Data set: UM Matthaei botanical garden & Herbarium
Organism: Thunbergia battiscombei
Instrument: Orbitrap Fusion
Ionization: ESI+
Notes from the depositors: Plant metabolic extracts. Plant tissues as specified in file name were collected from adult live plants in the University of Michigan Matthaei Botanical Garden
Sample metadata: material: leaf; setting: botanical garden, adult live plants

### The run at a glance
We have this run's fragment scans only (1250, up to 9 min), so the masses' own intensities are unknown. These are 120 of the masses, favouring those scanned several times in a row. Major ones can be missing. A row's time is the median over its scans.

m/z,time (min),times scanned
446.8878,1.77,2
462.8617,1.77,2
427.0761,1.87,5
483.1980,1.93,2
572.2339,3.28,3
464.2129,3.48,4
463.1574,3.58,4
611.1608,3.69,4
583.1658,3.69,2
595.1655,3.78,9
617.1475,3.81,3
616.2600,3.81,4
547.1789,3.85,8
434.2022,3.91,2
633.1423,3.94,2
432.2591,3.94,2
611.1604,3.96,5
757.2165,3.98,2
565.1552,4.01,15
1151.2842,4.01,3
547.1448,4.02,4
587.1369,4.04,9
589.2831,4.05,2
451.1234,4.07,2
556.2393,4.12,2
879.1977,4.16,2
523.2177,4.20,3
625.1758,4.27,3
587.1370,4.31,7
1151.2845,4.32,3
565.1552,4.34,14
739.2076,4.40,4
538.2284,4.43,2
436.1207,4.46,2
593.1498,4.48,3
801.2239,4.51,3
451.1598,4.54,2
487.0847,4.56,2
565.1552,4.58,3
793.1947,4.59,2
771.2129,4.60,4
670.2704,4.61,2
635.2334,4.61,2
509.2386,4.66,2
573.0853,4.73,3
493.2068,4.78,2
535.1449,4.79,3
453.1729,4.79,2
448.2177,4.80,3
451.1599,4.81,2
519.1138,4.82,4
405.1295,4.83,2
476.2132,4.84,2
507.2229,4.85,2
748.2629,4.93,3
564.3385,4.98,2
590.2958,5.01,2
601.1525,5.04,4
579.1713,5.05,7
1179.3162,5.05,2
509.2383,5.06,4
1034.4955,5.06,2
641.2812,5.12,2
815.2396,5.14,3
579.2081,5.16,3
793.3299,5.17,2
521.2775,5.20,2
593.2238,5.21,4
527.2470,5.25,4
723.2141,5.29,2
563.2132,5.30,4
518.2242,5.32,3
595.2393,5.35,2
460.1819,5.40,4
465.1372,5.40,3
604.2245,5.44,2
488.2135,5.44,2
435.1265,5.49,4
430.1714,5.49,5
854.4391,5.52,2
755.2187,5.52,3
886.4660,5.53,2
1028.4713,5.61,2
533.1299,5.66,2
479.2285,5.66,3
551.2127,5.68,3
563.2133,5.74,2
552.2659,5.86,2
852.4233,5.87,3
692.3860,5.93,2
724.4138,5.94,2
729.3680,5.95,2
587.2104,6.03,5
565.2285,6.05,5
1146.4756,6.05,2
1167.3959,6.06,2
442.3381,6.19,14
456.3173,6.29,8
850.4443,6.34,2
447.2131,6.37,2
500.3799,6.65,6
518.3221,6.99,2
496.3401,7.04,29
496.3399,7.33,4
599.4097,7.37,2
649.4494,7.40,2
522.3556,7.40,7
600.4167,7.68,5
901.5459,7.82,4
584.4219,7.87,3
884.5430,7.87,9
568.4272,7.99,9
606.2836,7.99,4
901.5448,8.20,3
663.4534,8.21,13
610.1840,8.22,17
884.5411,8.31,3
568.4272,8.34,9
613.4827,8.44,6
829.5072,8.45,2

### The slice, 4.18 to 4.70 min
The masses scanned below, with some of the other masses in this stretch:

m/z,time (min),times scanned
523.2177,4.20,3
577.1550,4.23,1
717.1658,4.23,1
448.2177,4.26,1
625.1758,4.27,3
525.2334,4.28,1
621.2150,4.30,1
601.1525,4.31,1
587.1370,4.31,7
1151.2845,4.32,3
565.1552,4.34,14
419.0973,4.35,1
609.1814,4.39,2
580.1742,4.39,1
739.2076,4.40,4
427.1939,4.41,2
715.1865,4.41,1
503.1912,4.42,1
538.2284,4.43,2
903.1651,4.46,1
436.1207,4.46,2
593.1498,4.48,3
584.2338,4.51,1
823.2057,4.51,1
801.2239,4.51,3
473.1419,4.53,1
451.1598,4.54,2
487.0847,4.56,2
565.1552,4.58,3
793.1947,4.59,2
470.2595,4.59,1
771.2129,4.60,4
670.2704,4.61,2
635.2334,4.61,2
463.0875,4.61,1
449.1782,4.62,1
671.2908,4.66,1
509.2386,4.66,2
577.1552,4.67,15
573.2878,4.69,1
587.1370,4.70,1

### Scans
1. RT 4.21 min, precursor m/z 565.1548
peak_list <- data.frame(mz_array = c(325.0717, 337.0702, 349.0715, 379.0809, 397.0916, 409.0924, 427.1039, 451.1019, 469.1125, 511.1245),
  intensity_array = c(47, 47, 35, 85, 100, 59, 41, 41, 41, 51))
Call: Isoschaftoside, O=c1cc(-c2ccc(O)cc2)oc2c(C3OC(CO)C(O)C(O)C3O)c(O)c(C3OCC(O)C(O)C3O)c(O)c12 or a close isomer (C26H28O14, [M+H]+). Likely class: Flavonoids.
Assigned peaks:
- 325.0717 C18H13O6+
- 337.0702 C19H13O6+
- 397.0916 C21H17O8+
- 427.1039 C22H19O9+
- 451.1019 C24H19O9+
- 469.1125 C24H21O10+
- 511.1245 C26H23O11+ (3 H2O lost)
Ranked candidates for C26H28O14 [M+H]+:
- Isoschaftoside, O=c1cc(-c2ccc(O)cc2)oc2c(C3OC(CO)C(O)C(O)C3O)c(O)c(C3OCC(O)C(O)C3O)c(O)c12 0.31
- Schaftoside, O=c1cc(-c2ccc(O)cc2)oc2c(C3OCC(O)C(O)C3O)c(O)c(C3OC(CO)C(O)C(O)C3O)c(O)c12 0.27
- Apigenin 6-C-glucoside 8-C-arabinoside, O=c1cc(-c2ccc(O)cc2)oc2c(C3OC(CO)C(O)C3O)c(O)c(C3OC(CO)C(O)C(O)C3O)c(O)c12 0.04
- O=c1c(C2OCC(O)C(O)C2O)c(-c2ccc(O)cc2)oc2cc(O)c(C3OC(CO)C(O)C(O)C3O)c(O)c12 0.03
- other 0.35

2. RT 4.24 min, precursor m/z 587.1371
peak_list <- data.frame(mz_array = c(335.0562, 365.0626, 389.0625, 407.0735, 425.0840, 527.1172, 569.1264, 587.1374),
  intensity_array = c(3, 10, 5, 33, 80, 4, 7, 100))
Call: Elutes with scan 1, and the two masses fit one molecule, C26H28O14, as [M+H]+ there and [M+Na]+ here. That would make the ion C26H28NaO14+.
Assigned peaks:
- 335.0562 C19H11O6+
- 365.0626 C18H14NaO7+
- 389.0625 C20H14NaO7+
- 407.0735 C20H16NaO8+
- 425.0840 C20H18NaO9+
- 527.1172 C24H24NaO12+ (C2H4O2 lost)
- 569.1264 C26H26NaO13+ (H2O lost)
- 587.1374 C26H28NaO14+ precursor

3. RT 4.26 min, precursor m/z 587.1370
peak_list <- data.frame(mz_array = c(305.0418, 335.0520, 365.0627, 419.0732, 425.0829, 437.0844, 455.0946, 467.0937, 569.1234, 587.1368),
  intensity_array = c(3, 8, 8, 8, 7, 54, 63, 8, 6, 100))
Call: Comes out with scan 1, and together they fit one molecule, C26H28O14, as [M+H]+ there and [M+Na]+ here. From this scan alone: Tentative: Isovitexin 2''-O-arabinoside (C26H28O14, [M+Na]+), O=c1cc(-c2ccc(O)cc2)oc2cc(O)c(C3OC(CO)C(O)C(O)C3OC3OCC(O)C(O)C3O)c(O)c12, or a close isomer. (Phenylpropanoids and polyketides / Flavonoids).
Assigned peaks:
- 305.0418 C16H10NaO5+
- 335.0520 C17H12NaO6+
- 365.0627 C18H14NaO7+
- 419.0732 C21H16NaO8+
- 437.0844 C21H18NaO9+
- 455.0946 C21H20NaO10+
- 467.0937 C22H20NaO10+
- 587.1368 C26H28NaO14+ precursor

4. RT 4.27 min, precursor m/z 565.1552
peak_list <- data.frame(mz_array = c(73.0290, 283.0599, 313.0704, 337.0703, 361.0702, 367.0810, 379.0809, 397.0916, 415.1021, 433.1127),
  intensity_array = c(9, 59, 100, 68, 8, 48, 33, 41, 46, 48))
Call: Likely formula C26H28O14 ([M+H]+, ion C26H29O14+).
Assigned peaks:
- 73.0290 C3H5O2+
- 283.0599 C16H11O5+
- 313.0704 C17H13O6+
- 337.0703 C19H13O6+
- 367.0810 C20H15O7+
- 397.0916 C21H17O8+
- 415.1021 C21H19O9+
- 433.1127 C21H21O10+
Ranked candidates for C26H28O14 [M+H]+:
- O=c1cc(-c2ccc(O)cc2)oc2c(C3OC(CO)C(O)C(O)C3OC3OCC(O)C(O)C3O)c(O)cc(O)c12 0.34
- Isovitexin 2''-O-arabinoside, O=c1cc(-c2ccc(O)cc2)oc2cc(O)c(C3OC(CO)C(O)C(O)C3OC3OCC(O)C(O)C3O)c(O)c12 0.13
- other 0.53

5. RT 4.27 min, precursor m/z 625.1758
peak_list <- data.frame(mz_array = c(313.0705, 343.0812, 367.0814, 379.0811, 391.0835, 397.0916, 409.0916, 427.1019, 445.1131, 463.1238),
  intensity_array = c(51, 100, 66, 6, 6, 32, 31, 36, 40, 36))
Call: Ion formula C28H33O16+; adduct and structure open. Likely class: Flavonoids.
Assigned peaks:
- 313.0705 C17H13O6+
- 343.0812 C18H15O7+
- 367.0814 C20H15O7+
- 397.0916 C21H17O8+
- 427.1019 C22H19O9+
- 445.1131 C22H21O10+
- 463.1238 C22H23O11+

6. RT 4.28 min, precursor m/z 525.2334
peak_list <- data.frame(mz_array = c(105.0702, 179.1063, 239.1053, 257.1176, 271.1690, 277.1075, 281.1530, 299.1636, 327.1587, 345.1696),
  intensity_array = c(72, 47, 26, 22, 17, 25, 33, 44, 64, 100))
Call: Ion formula C26H37O11+; adduct and structure open.
Assigned peaks:
- 105.0702 C8H9+
- 179.1063 C11H15O2+
- 257.1176 C16H17O3+
- 271.1690 C18H23O2+
- 277.1075 C15H17O5+
- 281.1530 C19H21O2+
- 299.1636 C19H23O3+
- 327.1587 C20H23O4+
- 345.1696 C20H25O5+

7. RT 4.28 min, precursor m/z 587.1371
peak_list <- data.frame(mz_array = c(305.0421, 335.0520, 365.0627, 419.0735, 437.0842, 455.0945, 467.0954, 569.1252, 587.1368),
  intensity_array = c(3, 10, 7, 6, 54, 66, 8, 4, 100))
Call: Elutes with scan 1, and together they fit one molecule, C26H28O14, as [M+H]+ there and [M+Na]+ here. From this scan alone: Level 3: C26H28O14 | [M+Na]+ | Isovitexin 2''-O-arabinoside or isomer | O=c1cc(-c2ccc(O)cc2)oc2cc(O)c(C3OC(CO)C(O)C(O)C3OC3OCC(O)C(O)C3O)c(O)c12. Belongs to Phenylpropanoids and polyketides / Flavonoids.
Assigned peaks:
- 305.0421 C16H10NaO5+
- 335.0520 C17H12NaO6+
- 365.0627 C18H14NaO7+
- 419.0735 C21H16NaO8+
- 437.0842 C21H18NaO9+
- 455.0945 C21H20NaO10+
- 467.0954 C22H20NaO10+
- 569.1252 C26H26NaO13+ (H2O lost)
- 587.1368 C26H28NaO14+ precursor

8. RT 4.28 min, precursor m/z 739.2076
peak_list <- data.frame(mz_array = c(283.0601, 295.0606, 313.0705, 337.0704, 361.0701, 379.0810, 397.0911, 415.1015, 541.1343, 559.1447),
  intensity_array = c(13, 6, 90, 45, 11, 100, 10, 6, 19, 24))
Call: Likely formula C33H38O19 ([M+H]+, ion C33H39O19+). Likely class: Flavonoids.
Assigned peaks:
- 283.0601 C16H11O5+
- 295.0606 C17H11O5+
- 313.0705 C17H13O6+
- 337.0704 C19H13O6+
- 361.0701 C21H13O6+
- 379.0810 C21H15O7+
- 397.0911 C21H17O8+
- 415.1015 C21H19O9+
- 541.1343 C27H25O12+
- 559.1447 C27H27O13+

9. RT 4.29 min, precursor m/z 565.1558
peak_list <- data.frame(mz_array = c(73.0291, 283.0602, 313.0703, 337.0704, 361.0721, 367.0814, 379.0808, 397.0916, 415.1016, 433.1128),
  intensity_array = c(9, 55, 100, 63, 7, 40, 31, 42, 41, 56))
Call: Likely formula C26H28O14 ([M+H]+, ion C26H29O14+).
Assigned peaks:
- 73.0291 C3H5O2+
- 283.0602 C16H11O5+
- 313.0703 C17H13O6+
- 337.0704 C19H13O6+
- 367.0814 C20H15O7+
- 397.0916 C21H17O8+
- 415.1016 C21H19O9+
- 433.1128 C21H21O10+
Ranked candidates for C26H28O14 [M+H]+:
- O=c1cc(-c2ccc(O)cc2)oc2c(C3OC(CO)C(O)C(O)C3OC3OCC(O)C(O)C3O)c(O)cc(O)c12 0.34
- Isovitexin 2''-O-arabinoside, O=c1cc(-c2ccc(O)cc2)oc2cc(O)c(C3OC(CO)C(O)C(O)C3OC3OCC(O)C(O)C3O)c(O)c12 0.13
- other 0.53

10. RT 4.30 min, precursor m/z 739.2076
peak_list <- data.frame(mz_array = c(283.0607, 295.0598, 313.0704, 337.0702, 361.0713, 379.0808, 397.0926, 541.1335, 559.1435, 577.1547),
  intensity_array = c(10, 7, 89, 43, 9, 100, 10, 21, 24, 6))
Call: Likely formula C33H38O19 ([M+H]+, ion C33H39O19+). Likely class: Flavonoids.
Assigned peaks:
- 283.0607 C16H11O5+
- 295.0598 C17H11O5+
- 313.0704 C17H13O6+
- 337.0702 C19H13O6+
- 361.0713 C21H13O6+
- 379.0808 C21H15O7+
- 397.0926 C21H17O8+
- 541.1335 C27H25O12+
- 559.1435 C27H27O13+
- 577.1547 C27H29O14+

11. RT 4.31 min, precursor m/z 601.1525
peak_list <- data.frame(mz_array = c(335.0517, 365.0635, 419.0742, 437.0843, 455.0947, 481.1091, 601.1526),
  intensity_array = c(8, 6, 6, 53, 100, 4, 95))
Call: Ion formula C27H30NaO14+; adduct and structure open. Likely class: Flavonoids.
Assigned peaks:
- 335.0517 C17H12NaO6+
- 365.0635 C18H14NaO7+
- 419.0742 C21H16NaO8+
- 437.0843 C21H18NaO9+
- 455.0947 C21H20NaO10+
- 481.1091 C23H22NaO10+
- 601.1526 C27H30NaO14+ precursor

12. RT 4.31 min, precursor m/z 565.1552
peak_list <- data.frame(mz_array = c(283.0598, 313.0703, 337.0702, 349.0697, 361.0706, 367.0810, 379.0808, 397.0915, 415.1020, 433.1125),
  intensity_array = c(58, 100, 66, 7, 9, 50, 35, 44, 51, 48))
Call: Likely formula C26H28O14 ([M+H]+, ion C26H29O14+).
Assigned peaks:
- 283.0598 C16H11O5+
- 313.0703 C17H13O6+
- 337.0702 C19H13O6+
- 367.0810 C20H15O7+
- 397.0915 C21H17O8+
- 415.1020 C21H19O9+
- 433.1125 C21H21O10+
Ranked candidates for C26H28O14 [M+H]+:
- O=c1cc(-c2ccc(O)cc2)oc2c(C3OC(CO)C(O)C(O)C3OC3OCC(O)C(O)C3O)c(O)cc(O)c12 0.34
- Isovitexin 2''-O-arabinoside, O=c1cc(-c2ccc(O)cc2)oc2cc(O)c(C3OC(CO)C(O)C(O)C3OC3OCC(O)C(O)C3O)c(O)c12 0.13
- other 0.53

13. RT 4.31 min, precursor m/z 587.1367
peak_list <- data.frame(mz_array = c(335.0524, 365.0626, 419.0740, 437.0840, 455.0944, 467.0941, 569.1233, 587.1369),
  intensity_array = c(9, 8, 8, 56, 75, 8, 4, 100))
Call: Appears at about the same time as scan 1, and together they fit one molecule, C26H28O14, as [M+H]+ there and [M+Na]+ here. Going by this scan only: Formula C26H28O14, ion [M+Na]+. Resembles Isovitexin 2''-O-arabinoside (OC1C(OC2C(c3c(O)cc4oc(-c5ccc(O)cc5)cc(=O)c4c3O)OC(CO)C(O)C2O)OCC(O)C1O) but not peak for peak; possibly an isomer. Compound class: Phenylpropanoids and polyketides > Flavonoids.
Assigned peaks:
- 335.0524 C17H12NaO6+
- 365.0626 C18H14NaO7+
- 419.0740 C21H16NaO8+
- 437.0840 C21H18NaO9+
- 455.0944 C21H20NaO10+
- 467.0941 C22H20NaO10+
- 587.1369 C26H28NaO14+ precursor

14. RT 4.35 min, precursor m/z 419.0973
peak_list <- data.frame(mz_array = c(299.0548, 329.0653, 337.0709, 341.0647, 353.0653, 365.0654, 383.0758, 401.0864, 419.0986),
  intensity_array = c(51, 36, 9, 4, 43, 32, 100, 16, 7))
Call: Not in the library, but it fragments like Scoparin (COc1cc(-c2cc(=O)c3c(O)cc(O)c(C4OC(CO)C(O)C(O)C4O)c3o2)ccc1O) offset by -44.0262 = -C2H4O. Ion C20H19O10+, neutral C20H18O10. Treat the relationship as a lead only.
Assigned peaks:
- 299.0548 C16H11O6+
- 329.0653 C17H13O7+ (C3H6O3 lost)
- 337.0709 C19H13O6+
- 341.0647 C18H13O7+ (C2H6O3 lost)
- 353.0653 C19H13O7+
- 365.0654 C20H13O7+ (3 H2O lost)
- 383.0758 C20H15O8+ (2 H2O lost)
- 401.0864 C20H17O9+ (H2O lost)
- 419.0986 C20H19O10+ precursor

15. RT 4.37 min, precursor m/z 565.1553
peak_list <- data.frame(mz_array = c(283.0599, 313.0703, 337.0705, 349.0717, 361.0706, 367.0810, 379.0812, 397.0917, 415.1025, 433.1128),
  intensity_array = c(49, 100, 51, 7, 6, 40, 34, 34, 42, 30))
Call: Likely formula C26H28O14 ([M+H]+, ion C26H29O14+).
Assigned peaks:
- 283.0599 C16H11O5+
- 313.0703 C17H13O6+
- 337.0705 C19H13O6+
- 367.0810 C20H15O7+
- 397.0917 C21H17O8+
- 415.1025 C21H19O9+
- 433.1128 C21H21O10+
Ranked candidates for C26H28O14 [M+H]+:
- O=c1cc(-c2ccc(O)cc2)oc2c(C3OC(CO)C(O)C(O)C3OC3OCC(O)C(O)C3O)c(O)cc(O)c12 0.34
- Isovitexin 2''-O-arabinoside, O=c1cc(-c2ccc(O)cc2)oc2cc(O)c(C3OC(CO)C(O)C(O)C3OC3OCC(O)C(O)C3O)c(O)c12 0.13
- other 0.53

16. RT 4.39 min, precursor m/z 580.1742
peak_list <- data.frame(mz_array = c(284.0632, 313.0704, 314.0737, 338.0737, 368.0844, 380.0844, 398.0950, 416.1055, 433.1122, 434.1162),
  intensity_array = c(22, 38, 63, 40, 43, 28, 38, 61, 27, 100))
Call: Ion formula C27H31O14+; adduct and structure open. What was isolated is the M+1 isotope of that ion.

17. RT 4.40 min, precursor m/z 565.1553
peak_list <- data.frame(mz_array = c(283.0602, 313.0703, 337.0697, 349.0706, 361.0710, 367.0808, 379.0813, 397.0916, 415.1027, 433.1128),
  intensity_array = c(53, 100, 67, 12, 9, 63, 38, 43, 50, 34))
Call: Likely formula C26H28O14 ([M+H]+, ion C26H29O14+).
Assigned peaks:
- 283.0602 C16H11O5+
- 313.0703 C17H13O6+
- 337.0697 C19H13O6+
- 367.0808 C20H15O7+
- 397.0916 C21H17O8+
- 415.1027 C21H19O9+
- 433.1128 C21H21O10+
Ranked candidates for C26H28O14 [M+H]+:
- O=c1cc(-c2ccc(O)cc2)oc2c(C3OC(CO)C(O)C(O)C3OC3OCC(O)C(O)C3O)c(O)cc(O)c12 0.34
- Isovitexin 2''-O-arabinoside, O=c1cc(-c2ccc(O)cc2)oc2cc(O)c(C3OC(CO)C(O)C(O)C3OC3OCC(O)C(O)C3O)c(O)c12 0.13
- other 0.53

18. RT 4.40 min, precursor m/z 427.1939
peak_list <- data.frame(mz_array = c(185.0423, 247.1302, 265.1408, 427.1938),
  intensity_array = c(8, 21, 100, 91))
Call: Likely formula C19H32O9 ([M+Na]+, ion C19H32NaO9+).
Assigned peaks:
- 185.0423 C6H10NaO5+
- 247.1302 C13H20NaO3+
- 265.1408 C13H22NaO4+
- 427.1938 C19H32NaO9+ precursor

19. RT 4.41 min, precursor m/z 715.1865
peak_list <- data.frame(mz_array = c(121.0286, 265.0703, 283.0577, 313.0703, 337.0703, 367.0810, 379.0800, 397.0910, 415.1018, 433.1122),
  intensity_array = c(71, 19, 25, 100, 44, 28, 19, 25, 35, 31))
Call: Likely formula C34H34O17 ([M+H]+, ion C34H35O17+). Likely class: Flavonoids.
Assigned peaks:
- 121.0286 C7H5O2+
- 265.0703 C13H13O6+
- 313.0703 C17H13O6+
- 337.0703 C19H13O6+
- 367.0810 C20H15O7+
- 379.0800 C21H15O7+
- 397.0910 C21H17O8+
- 415.1018 C21H19O9+
- 433.1122 C21H21O10+
Ranked candidates for C34H34O17 [M+H]+:
- O=C(OCC1OC(OC2C(c3c(O)cc4oc(-c5ccc(O)cc5)cc(=O)c4c3O)OC(CO)C(O)C2O)C(O)C(O)C1O)c1ccc(O)cc1 (in silico) 0.15
- O=C(OCC1OC(Oc2cc3oc(-c4ccc(O)cc4)cc(=O)c3c(O)c2C2OC(CO)C(O)C(O)C2O)C(O)C(O)C1O)c1ccc(O)cc1 (in silico) 0.06
- other 0.79

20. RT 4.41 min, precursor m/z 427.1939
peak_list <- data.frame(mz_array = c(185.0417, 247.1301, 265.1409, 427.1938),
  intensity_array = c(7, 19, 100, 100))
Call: Likely formula C19H32O9 ([M+Na]+, ion C19H32NaO9+).
Assigned peaks:
- 185.0417 C6H10NaO5+
- 247.1301 C13H20NaO3+
- 265.1409 C13H22NaO4+
- 427.1938 C19H32NaO9+ precursor

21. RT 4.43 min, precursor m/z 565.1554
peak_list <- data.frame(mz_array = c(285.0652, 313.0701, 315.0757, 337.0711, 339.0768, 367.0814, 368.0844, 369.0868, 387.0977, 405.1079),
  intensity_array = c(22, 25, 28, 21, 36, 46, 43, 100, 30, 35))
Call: Likely formula C26H28O14 ([M+H]+, ion C26H29O14+). Much of the strong signal is not assigned to this ion.

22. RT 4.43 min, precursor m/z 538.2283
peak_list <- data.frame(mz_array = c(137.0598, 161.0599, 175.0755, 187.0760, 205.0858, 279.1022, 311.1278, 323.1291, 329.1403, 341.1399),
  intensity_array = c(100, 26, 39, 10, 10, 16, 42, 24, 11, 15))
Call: Tentatively COc1cc(C2Oc3c(OC)cc(C=CCO)cc3C2COC2OC(CO)C(O)C(O)C2O)ccc1O or a related isomer (C26H32O11, [M+NH4]+). Likely class: 2-arylbenzofuran flavonoids.
Assigned peaks:
- 137.0598 C8H9O2+
- 161.0599 C10H9O2+
- 175.0755 C11H11O2+
- 187.0760 C12H11O2+
- 205.0858 C12H13O3+
- 279.1022 C18H15O3+
- 311.1278 C19H19O4+

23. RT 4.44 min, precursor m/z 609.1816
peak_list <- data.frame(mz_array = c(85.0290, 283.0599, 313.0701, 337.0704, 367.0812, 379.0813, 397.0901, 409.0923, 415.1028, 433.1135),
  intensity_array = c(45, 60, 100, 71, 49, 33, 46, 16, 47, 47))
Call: Likely formula C28H32O15 ([M+H]+, ion C28H33O15+). Likely class: Flavonoids.
Assigned peaks:
- 85.0290 C4H5O2+
- 283.0599 C16H11O5+
- 313.0701 C17H13O6+
- 337.0704 C19H13O6+
- 367.0812 C20H15O7+
- 415.1028 C21H19O9+
- 433.1135 C21H21O10+
Ranked candidates for C28H32O15 [M+H]+:
- CC1(CO)OC(OC2C(c3c(O)cc4oc(-c5ccc(O)cc5)cc(=O)c4c3O)OC(CO)C(O)C2O)C(O)C(O)C1O 0.09
- COC1C(CO)OC(Oc2cc3oc(-c4ccc(O)cc4)cc(=O)c3c(O)c2C2OC(CO)C(O)C(O)C2O)C(O)C1O (in silico) 0.07
- other 0.84

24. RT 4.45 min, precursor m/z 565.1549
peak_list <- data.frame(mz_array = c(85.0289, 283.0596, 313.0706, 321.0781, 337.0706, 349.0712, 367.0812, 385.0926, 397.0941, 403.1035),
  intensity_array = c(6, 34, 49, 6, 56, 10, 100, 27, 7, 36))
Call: Tentatively O=c1cc(-c2ccc(O)cc2)oc2cc(OC3OC(CO)C(O)C(O)C3O)c(C3OCC(O)C(O)C3O)c(O)c12 or a related isomer (C26H28O14, [M+H]+). Likely class: Flavonoids.
Assigned peaks:
- 85.0289 C4H5O2+
- 283.0596 C16H11O5+
- 313.0706 C17H13O6+
- 337.0706 C19H13O6+
- 367.0812 C20H15O7+
- 385.0926 C20H17O8+
- 403.1035 C20H19O9+

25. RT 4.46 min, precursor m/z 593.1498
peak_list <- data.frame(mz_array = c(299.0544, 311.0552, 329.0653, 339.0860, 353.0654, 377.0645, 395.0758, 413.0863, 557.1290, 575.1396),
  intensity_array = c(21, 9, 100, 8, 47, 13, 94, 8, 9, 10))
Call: Likely formula C27H28O15 ([M+H]+, ion C27H29O15+). Likely class: Flavonoids.
Assigned peaks:
- 299.0544 C16H11O6+
- 311.0552 C17H11O6+
- 329.0653 C17H13O7+
- 339.0860 C19H15O6+
- 353.0654 C19H13O7+
- 395.0758 C21H15O8+
- 413.0863 C21H17O9+
- 557.1290 C27H25O13+ (2 H2O lost)
- 575.1396 C27H27O14+ (H2O lost)
Ranked candidates for C27H28O15 [M+H]+:
- CC(O)(CC(=O)O)CC(=O)OCC1OC(c2c(O)cc3oc(-c4ccc(O)c(O)c4)cc(=O)c3c2O)C(O)C(O)C1O 0.49
- other 0.51

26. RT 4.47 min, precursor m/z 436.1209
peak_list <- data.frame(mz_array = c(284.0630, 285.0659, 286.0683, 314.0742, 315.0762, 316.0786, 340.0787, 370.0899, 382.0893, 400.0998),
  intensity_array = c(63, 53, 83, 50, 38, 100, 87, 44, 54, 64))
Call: Likely iron adduct ion: FeC17H32O7S+.

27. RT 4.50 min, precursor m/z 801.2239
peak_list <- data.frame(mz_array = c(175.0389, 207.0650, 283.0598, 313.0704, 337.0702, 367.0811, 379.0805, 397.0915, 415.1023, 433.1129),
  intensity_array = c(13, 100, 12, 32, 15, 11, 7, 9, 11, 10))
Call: Tentatively 6'''-O-Sinapoylsaponarin, COc1cc(C=CC(=O)OCC2OC(Oc3cc4oc(-c5ccc(O)cc5)cc(=O)c4c(O)c3C3OC(CO)C(O)C(O)C3O)C(O)C(O)C2O)cc(OC)c1O or a related isomer (C38H40O19, [M+H]+). Likely class: Flavonoids.
Assigned peaks:
- 175.0389 C10H7O3+
- 207.0650 C11H11O4+
- 283.0598 C16H11O5+
- 313.0704 C17H13O6+
- 337.0702 C19H13O6+
- 367.0811 C20H15O7+
- 379.0805 C21H15O7+
- 397.0915 C21H17O8+
- 415.1023 C21H19O9+
- 433.1129 C21H21O10+
Ranked candidates for C38H40O19 [M+H]+:
- 6'''-O-Sinapoylsaponarin, COc1cc(C=CC(=O)OCC2OC(Oc3cc4oc(-c5ccc(O)cc5)cc(=O)c4c(O)c3C3OC(CO)C(O)C(O)C3O)C(O)C(O)C2O)cc(OC)c1O 0.14
- 2''-O-(6-sinapoylglucosyl)isovitexin, COc1cc(C=CC(=O)OCC2OC(OC3C(c4c(O)cc5oc(-c6ccc(O)cc6)cc(=O)c5c4O)OC(CO)C(O)C3O)C(O)C(O)C2O)cc(OC)c1O 0.09
- other 0.77

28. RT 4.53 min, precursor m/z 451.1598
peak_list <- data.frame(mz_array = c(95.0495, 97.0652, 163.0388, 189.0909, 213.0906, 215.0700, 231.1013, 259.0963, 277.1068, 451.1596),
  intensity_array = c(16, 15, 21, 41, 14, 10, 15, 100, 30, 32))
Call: Ion formula C22H27O10+; adduct and structure open.
Assigned peaks:
- 95.0495 C6H7O+
- 97.0652 C6H9O+
- 163.0388 C9H7O3+
- 189.0909 C12H13O2+
- 213.0906 C14H13O2+
- 215.0700 C13H11O3+
- 231.1013 C14H15O3+
- 259.0963 C15H15O4+
- 277.1068 C15H17O5+
- 451.1596 C22H27O10+ precursor

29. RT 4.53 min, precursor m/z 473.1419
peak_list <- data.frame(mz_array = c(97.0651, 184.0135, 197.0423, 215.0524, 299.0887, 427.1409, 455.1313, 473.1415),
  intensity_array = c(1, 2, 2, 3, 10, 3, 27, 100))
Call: Likely formula C22H26O10 ([M+Na]+, ion C22H26NaO10+). Likely class: Organooxygen compounds.
Assigned peaks:
- 97.0651 C6H9O+
- 197.0423 C7H10NaO5+
- 215.0524 C7H12NaO6+
- 299.0887 C15H16NaO5+
- 455.1313 C22H24NaO9+ (H2O lost)
- 473.1415 C22H26NaO10+ precursor

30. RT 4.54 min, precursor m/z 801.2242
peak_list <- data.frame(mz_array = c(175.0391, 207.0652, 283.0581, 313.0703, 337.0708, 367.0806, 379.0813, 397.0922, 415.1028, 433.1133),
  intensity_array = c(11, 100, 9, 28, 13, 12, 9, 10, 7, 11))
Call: Tentatively 6'''-O-Sinapoylsaponarin, COc1cc(C=CC(=O)OCC2OC(Oc3cc4oc(-c5ccc(O)cc5)cc(=O)c4c(O)c3C3OC(CO)C(O)C(O)C3O)C(O)C(O)C2O)cc(OC)c1O or a related isomer (C38H40O19, [M+H]+). Likely class: Flavonoids.
Assigned peaks:
- 175.0391 C10H7O3+
- 207.0652 C11H11O4+
- 313.0703 C17H13O6+
- 337.0708 C19H13O6+
- 367.0806 C20H15O7+
- 379.0813 C21H15O7+
- 397.0922 C21H17O8+
- 415.1028 C21H19O9+
- 433.1133 C21H21O10+
Ranked candidates for C38H40O19 [M+H]+:
- 6'''-O-Sinapoylsaponarin, COc1cc(C=CC(=O)OCC2OC(Oc3cc4oc(-c5ccc(O)cc5)cc(=O)c4c(O)c3C3OC(CO)C(O)C(O)C3O)C(O)C(O)C2O)cc(OC)c1O 0.14
- 2''-O-(6-sinapoylglucosyl)isovitexin, COc1cc(C=CC(=O)OCC2OC(OC3C(c4c(O)cc5oc(-c6ccc(O)cc6)cc(=O)c5c4O)OC(CO)C(O)C3O)C(O)C(O)C2O)cc(OC)c1O 0.09
- other 0.77

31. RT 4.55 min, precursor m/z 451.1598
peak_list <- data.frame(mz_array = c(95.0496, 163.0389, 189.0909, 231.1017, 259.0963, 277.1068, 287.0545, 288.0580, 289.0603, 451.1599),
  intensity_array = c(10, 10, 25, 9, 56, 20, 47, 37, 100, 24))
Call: Elutes with scan 29, and together they fit one molecule, C22H26O10, as [M+Na]+ there and [M+H]+ here. The ion is then C22H27O10+.
Assigned peaks:
- 95.0496 C6H7O+
- 163.0389 C9H7O3+
- 189.0909 C12H13O2+
- 231.1017 C14H15O3+
- 259.0963 C15H15O4+
- 277.1068 C15H17O5+
- 287.0545 C15H11O6+
- 451.1599 C22H27O10+ precursor

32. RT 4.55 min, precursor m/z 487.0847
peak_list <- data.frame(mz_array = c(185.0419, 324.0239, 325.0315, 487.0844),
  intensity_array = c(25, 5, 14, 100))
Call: Tentatively Hyperoside, O=c1c(OC2OC(CO)C(O)C(O)C2O)c(-c2ccc(O)c(O)c2)oc2cc(O)cc(O)c12 or a related isomer (C21H20O12, [M+Na]+). Likely class: Flavonoids.
Assigned peaks:
- 185.0419 C6H10NaO5+
- 324.0239 C15H9NaO7+•
- 325.0315 C15H10NaO7+
- 487.0844 C21H20NaO12+ precursor

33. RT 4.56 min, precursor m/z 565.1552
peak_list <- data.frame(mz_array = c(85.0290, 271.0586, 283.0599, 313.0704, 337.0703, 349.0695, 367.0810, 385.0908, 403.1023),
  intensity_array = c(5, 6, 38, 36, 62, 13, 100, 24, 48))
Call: Tentatively O=c1cc(-c2ccc(O)cc2)oc2cc(OC3OC(CO)C(O)C(O)C3O)c(C3OCC(O)C(O)C3O)c(O)c12 or a related isomer (C26H28O14, [M+H]+). Likely class: Flavonoids.
Assigned peaks:
- 85.0290 C4H5O2+
- 283.0599 C16H11O5+
- 313.0704 C17H13O6+
- 337.0703 C19H13O6+
- 367.0810 C20H15O7+
- 385.0908 C20H17O8+
- 403.1023 C20H19O9+

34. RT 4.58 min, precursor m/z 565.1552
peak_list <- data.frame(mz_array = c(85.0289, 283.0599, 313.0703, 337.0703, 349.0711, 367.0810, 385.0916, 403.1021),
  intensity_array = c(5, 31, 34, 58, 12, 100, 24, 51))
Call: Tentatively O=c1cc(-c2ccc(O)cc2)oc2cc(OC3OC(CO)C(O)C(O)C3O)c(C3OCC(O)C(O)C3O)c(O)c12 or a related isomer (C26H28O14, [M+H]+). Likely class: Flavonoids.
Assigned peaks:
- 85.0289 C4H5O2+
- 283.0599 C16H11O5+
- 313.0703 C17H13O6+
- 337.0703 C19H13O6+
- 367.0810 C20H15O7+
- 385.0916 C20H17O8+
- 403.1021 C20H19O9+

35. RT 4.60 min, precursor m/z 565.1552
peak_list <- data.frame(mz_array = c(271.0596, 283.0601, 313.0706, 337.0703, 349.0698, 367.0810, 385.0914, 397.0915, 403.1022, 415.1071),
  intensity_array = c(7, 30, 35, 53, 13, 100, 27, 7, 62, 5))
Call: Tentatively O=c1cc(-c2ccc(O)cc2)oc2cc(OC3OC(CO)C(O)C(O)C3O)c(C3OCC(O)C(O)C3O)c(O)c12 or a related isomer (C26H28O14, [M+H]+). Likely class: Flavonoids.
Assigned peaks:
- 271.0596 C15H11O5+
- 283.0601 C16H11O5+
- 313.0706 C17H13O6+
- 337.0703 C19H13O6+
- 367.0810 C20H15O7+
- 385.0914 C20H17O8+
- 397.0915 C21H17O8+
- 403.1022 C20H19O9+
- 415.1071 C14H23O14+

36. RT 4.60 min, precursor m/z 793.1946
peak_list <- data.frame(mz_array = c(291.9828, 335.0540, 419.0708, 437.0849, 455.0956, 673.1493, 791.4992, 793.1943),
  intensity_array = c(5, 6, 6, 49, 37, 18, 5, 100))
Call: Tentatively 6'''-Feruloylsaponarin, COc1cc(C=CC(=O)OCC2OC(Oc3cc4oc(-c5ccc(O)cc5)cc(=O)c4c(O)c3C3OC(CO)C(O)C(O)C3O)C(O)C(O)C2O)ccc1O or a related isomer (C37H38O18, [M+Na]+). Likely class: Flavonoids.
Assigned peaks:
- 335.0540 C19H11O6+
- 437.0849 C21H18NaO9+
- 455.0956 C21H20NaO10+
- 793.1943 C37H38NaO18+ precursor
Ranked candidates for C37H38O18 [M+Na]+:
- 6'''-Feruloylsaponarin, COc1cc(C=CC(=O)OCC2OC(Oc3cc4oc(-c5ccc(O)cc5)cc(=O)c4c(O)c3C3OC(CO)C(O)C(O)C3O)C(O)C(O)C2O)ccc1O 0.19
- 2''-O-(6-feruloylglucosyl)isovitexin, COc1cc(C=CC(=O)OCC2OC(OC3C(c4c(O)cc5oc(-c6ccc(O)cc6)cc(=O)c5c4O)OC(CO)C(O)C3O)C(O)C(O)C2O)ccc1O 0.13
- isovitexin 7-O-[isoferuloyl]-glucoside, COc1ccc(C=CC(=O)OCC2OC(Oc3cc4oc(-c5ccc(O)cc5)cc(=O)c4c(O)c3C3OC(CO)C(O)C(O)C3O)C(O)C(O)C2O)cc1O 0.04
- other 0.64

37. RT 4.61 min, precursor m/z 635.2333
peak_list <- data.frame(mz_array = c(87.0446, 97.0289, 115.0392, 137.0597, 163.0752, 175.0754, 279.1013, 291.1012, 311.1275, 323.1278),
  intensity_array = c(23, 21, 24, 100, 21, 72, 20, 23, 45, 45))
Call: Ion formula C31H39O14+; adduct and structure open.
Assigned peaks:
- 87.0446 C4H7O2+
- 97.0289 C5H5O2+
- 115.0392 C5H7O3+
- 137.0597 C8H9O2+
- 163.0752 C10H11O2+
- 175.0754 C11H11O2+
- 279.1013 C18H15O3+
- 291.1012 C19H15O3+
- 311.1275 C19H19O4+
- 323.1278 C20H19O4+

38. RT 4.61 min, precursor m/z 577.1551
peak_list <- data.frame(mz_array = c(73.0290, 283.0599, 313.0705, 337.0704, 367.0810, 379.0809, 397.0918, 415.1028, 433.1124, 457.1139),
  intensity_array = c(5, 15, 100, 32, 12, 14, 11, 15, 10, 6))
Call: Likely formula C27H28O14 ([M+H]+, ion C27H29O14+). Likely class: Flavonoids.
Assigned peaks:
- 73.0290 C3H5O2+
- 283.0599 C16H11O5+
- 313.0705 C17H13O6+
- 337.0704 C19H13O6+
- 367.0810 C20H15O7+
- 379.0809 C21H15O7+
- 397.0918 C21H17O8+
- 415.1028 C21H19O9+
- 433.1124 C21H21O10+
- 457.1139 C23H21O10+

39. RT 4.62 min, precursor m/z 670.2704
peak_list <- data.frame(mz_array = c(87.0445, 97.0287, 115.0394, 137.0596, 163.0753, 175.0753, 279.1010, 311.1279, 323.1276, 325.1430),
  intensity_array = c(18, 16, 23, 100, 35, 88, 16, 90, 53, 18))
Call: Tentatively COc1cc(C2Oc3c(OC)cc(C=CCOC4OC(CO)C(O)C(O)C4OC4OCC(O)(CO)C4O)cc3C2CO)ccc1O or a related isomer (C31H40O15, [M+NH4]+). Likely class: 2-arylbenzofuran flavonoids.
Assigned peaks:
- 87.0445 C4H7O2+
- 97.0287 C5H5O2+
- 115.0394 C5H7O3+
- 137.0596 C8H9O2+
- 163.0753 C10H11O2+
- 175.0753 C11H11O2+
- 279.1010 C18H15O3+
- 311.1279 C19H19O4+
- 323.1276 C20H19O4+
- 325.1430 C20H21O4+

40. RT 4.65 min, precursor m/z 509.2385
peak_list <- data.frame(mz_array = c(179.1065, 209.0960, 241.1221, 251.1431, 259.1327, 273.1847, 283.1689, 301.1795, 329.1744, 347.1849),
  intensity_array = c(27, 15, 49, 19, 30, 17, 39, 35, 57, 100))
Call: Ion formula C26H37O10+; adduct and structure open.
Assigned peaks:
- 179.1065 C11H15O2+
- 209.0960 C15H13O+
- 241.1221 C16H17O2+
- 251.1431 C18H19O+
- 259.1327 C16H19O3+
- 273.1847 C18H25O2+
- 283.1689 C19H23O2+
- 301.1795 C19H25O3+
- 329.1744 C20H25O4+
- 347.1849 C20H27O5+

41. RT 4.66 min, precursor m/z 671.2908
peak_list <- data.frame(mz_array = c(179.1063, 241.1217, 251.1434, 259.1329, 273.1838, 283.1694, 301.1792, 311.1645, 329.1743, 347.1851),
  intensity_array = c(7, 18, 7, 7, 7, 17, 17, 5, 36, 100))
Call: Ion formula C32H47O15+; adduct and structure open. Likely class: Prenol lipids.
Assigned peaks:
- 179.1063 C11H15O2+
- 241.1217 C16H17O2+
- 251.1434 C18H19O+
- 259.1329 C16H19O3+
- 283.1694 C19H23O2+
- 301.1792 C19H25O3+
- 311.1645 C20H23O3+
- 329.1743 C20H25O4+
- 347.1851 C20H27O5+

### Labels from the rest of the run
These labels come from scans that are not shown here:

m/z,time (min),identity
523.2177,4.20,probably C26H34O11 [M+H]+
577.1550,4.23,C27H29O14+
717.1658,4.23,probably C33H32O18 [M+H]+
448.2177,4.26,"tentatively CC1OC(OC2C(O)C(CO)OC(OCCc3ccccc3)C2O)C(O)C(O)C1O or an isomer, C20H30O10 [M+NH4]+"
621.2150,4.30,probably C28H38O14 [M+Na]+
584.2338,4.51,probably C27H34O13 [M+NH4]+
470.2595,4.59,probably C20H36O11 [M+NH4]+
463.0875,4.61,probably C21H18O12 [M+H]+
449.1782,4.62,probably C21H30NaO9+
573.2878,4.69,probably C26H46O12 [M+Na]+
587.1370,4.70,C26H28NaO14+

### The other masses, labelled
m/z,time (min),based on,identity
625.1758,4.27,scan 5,C28H33O16+
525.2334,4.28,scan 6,C26H37O11+
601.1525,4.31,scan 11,C27H30NaO14+
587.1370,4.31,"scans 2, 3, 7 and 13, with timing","tentatively Isovitexin 2''-O-arabinoside or an isomer, C26H28O14 [M+Na]+, though it may just be [M+Na]+ of the molecule that gives 565.1552 (Isoschaftoside or an isomer)"
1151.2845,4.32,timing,probably [2M+Na]+ of the molecule that gives 565.1552 (Isoschaftoside or an isomer)
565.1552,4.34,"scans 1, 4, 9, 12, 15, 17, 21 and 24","Isoschaftoside or an isomer, C26H28O14 [M+H]+"
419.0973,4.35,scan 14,C20H19O10+
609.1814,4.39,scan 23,probably C28H32O15 [M+H]+
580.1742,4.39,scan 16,perhaps an isotope peak of C27H31O14+
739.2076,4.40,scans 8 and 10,probably C33H38O19 [M+H]+
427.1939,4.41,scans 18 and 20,probably C19H32O9 [M+Na]+
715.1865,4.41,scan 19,probably C34H34O17 [M+H]+
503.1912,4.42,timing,probably [M+H-H2O]+ of the molecule that gives 538.2284 (C26H32O11)
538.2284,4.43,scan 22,"tentatively COc1cc(C2Oc3c(OC)cc(C=CCO)cc3C2COC2OC(CO)C(O)C(O)C2O)ccc1O or an isomer, C26H32O11 [M+NH4]+"
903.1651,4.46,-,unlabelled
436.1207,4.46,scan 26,probably an iron adduct ion
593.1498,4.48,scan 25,probably C27H28O15 [M+H]+
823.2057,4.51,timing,probably [M+Na]+ of the molecule that gives 801.2239 (tentatively 6'''-O-Sinapoylsaponarin or an isomer)
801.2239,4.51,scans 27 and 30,"tentatively 6'''-O-Sinapoylsaponarin or an isomer, C38H40O19 [M+H]+"
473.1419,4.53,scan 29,probably C22H26O10 [M+Na]+
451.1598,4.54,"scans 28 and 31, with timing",probably [M+H]+ of the molecule that gives 473.1419 (C22H26O10)
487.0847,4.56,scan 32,"tentatively Hyperoside or an isomer, C21H20O12 [M+Na]+"
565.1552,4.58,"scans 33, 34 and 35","tentatively O=c1cc(-c2ccc(O)cc2)oc2cc(OC3OC(CO)C(O)C(O)C3O)c(C3OCC(O)C(O)C3O)c(O)c12 or an isomer, C26H28O14 [M+H]+"
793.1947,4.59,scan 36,"tentatively 6'''-Feruloylsaponarin or an isomer, C37H38O18 [M+Na]+"
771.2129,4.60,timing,probably [M+H]+ of the molecule that gives 793.1947 (tentatively 6'''-Feruloylsaponarin or an isomer)
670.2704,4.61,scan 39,"tentatively COc1cc(C2Oc3c(OC)cc(C=CCOC4OC(CO)C(O)C(O)C4OC4OCC(O)(CO)C4O)cc3C2CO)ccc1O or an isomer, C31H40O15 [M+NH4]+"
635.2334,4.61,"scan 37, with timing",probably [M+H-H2O]+ of the molecule that gives 670.2704 (C31H40O15)
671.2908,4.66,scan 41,C32H47O15+
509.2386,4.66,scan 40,C26H37O10+
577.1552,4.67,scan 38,probably C27H28O14 [M+H]+

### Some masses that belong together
- At 4.34 min, 2 masses probably come from one molecule, Isoschaftoside or an isomer (C26H28O14): 565.1552 [M+H]+ and 1151.2845 [2M+Na]+.
- At 4.43 min, 2 masses probably come from one molecule, tentatively COc1cc(C2Oc3c(OC)cc(C=CCO)cc3C2COC2OC(CO)C(O)C(O)C2O)ccc1O or an isomer (C26H32O11): 538.2284 [M+NH4]+ and 503.1912 [M+H-H2O]+.
- At 4.51 min, 2 masses probably come from one molecule, tentatively 6'''-O-Sinapoylsaponarin or an isomer (C38H40O19): 801.2239 [M+H]+ and 823.2057 [M+Na]+.
- At 4.53 min, 2 masses probably come from one molecule, C22H26O10: 473.1419 [M+Na]+ and 451.1598 [M+H]+.
- At 4.59 min, 2 masses probably come from one molecule, tentatively 6'''-Feruloylsaponarin or an isomer (C37H38O18): 793.1947 [M+Na]+ and 771.2129 [M+H]+.
- At 4.61 min, 2 masses probably come from one molecule, tentatively COc1cc(C2Oc3c(OC)cc(C=CCOC4OC(CO)C(O)C(O)C4OC4OCC(O)(CO)C4O)cc3C2CO)ccc1O or an isomer (C31H40O15): 670.2704 [M+NH4]+ and 635.2334 [M+H-H2O]+.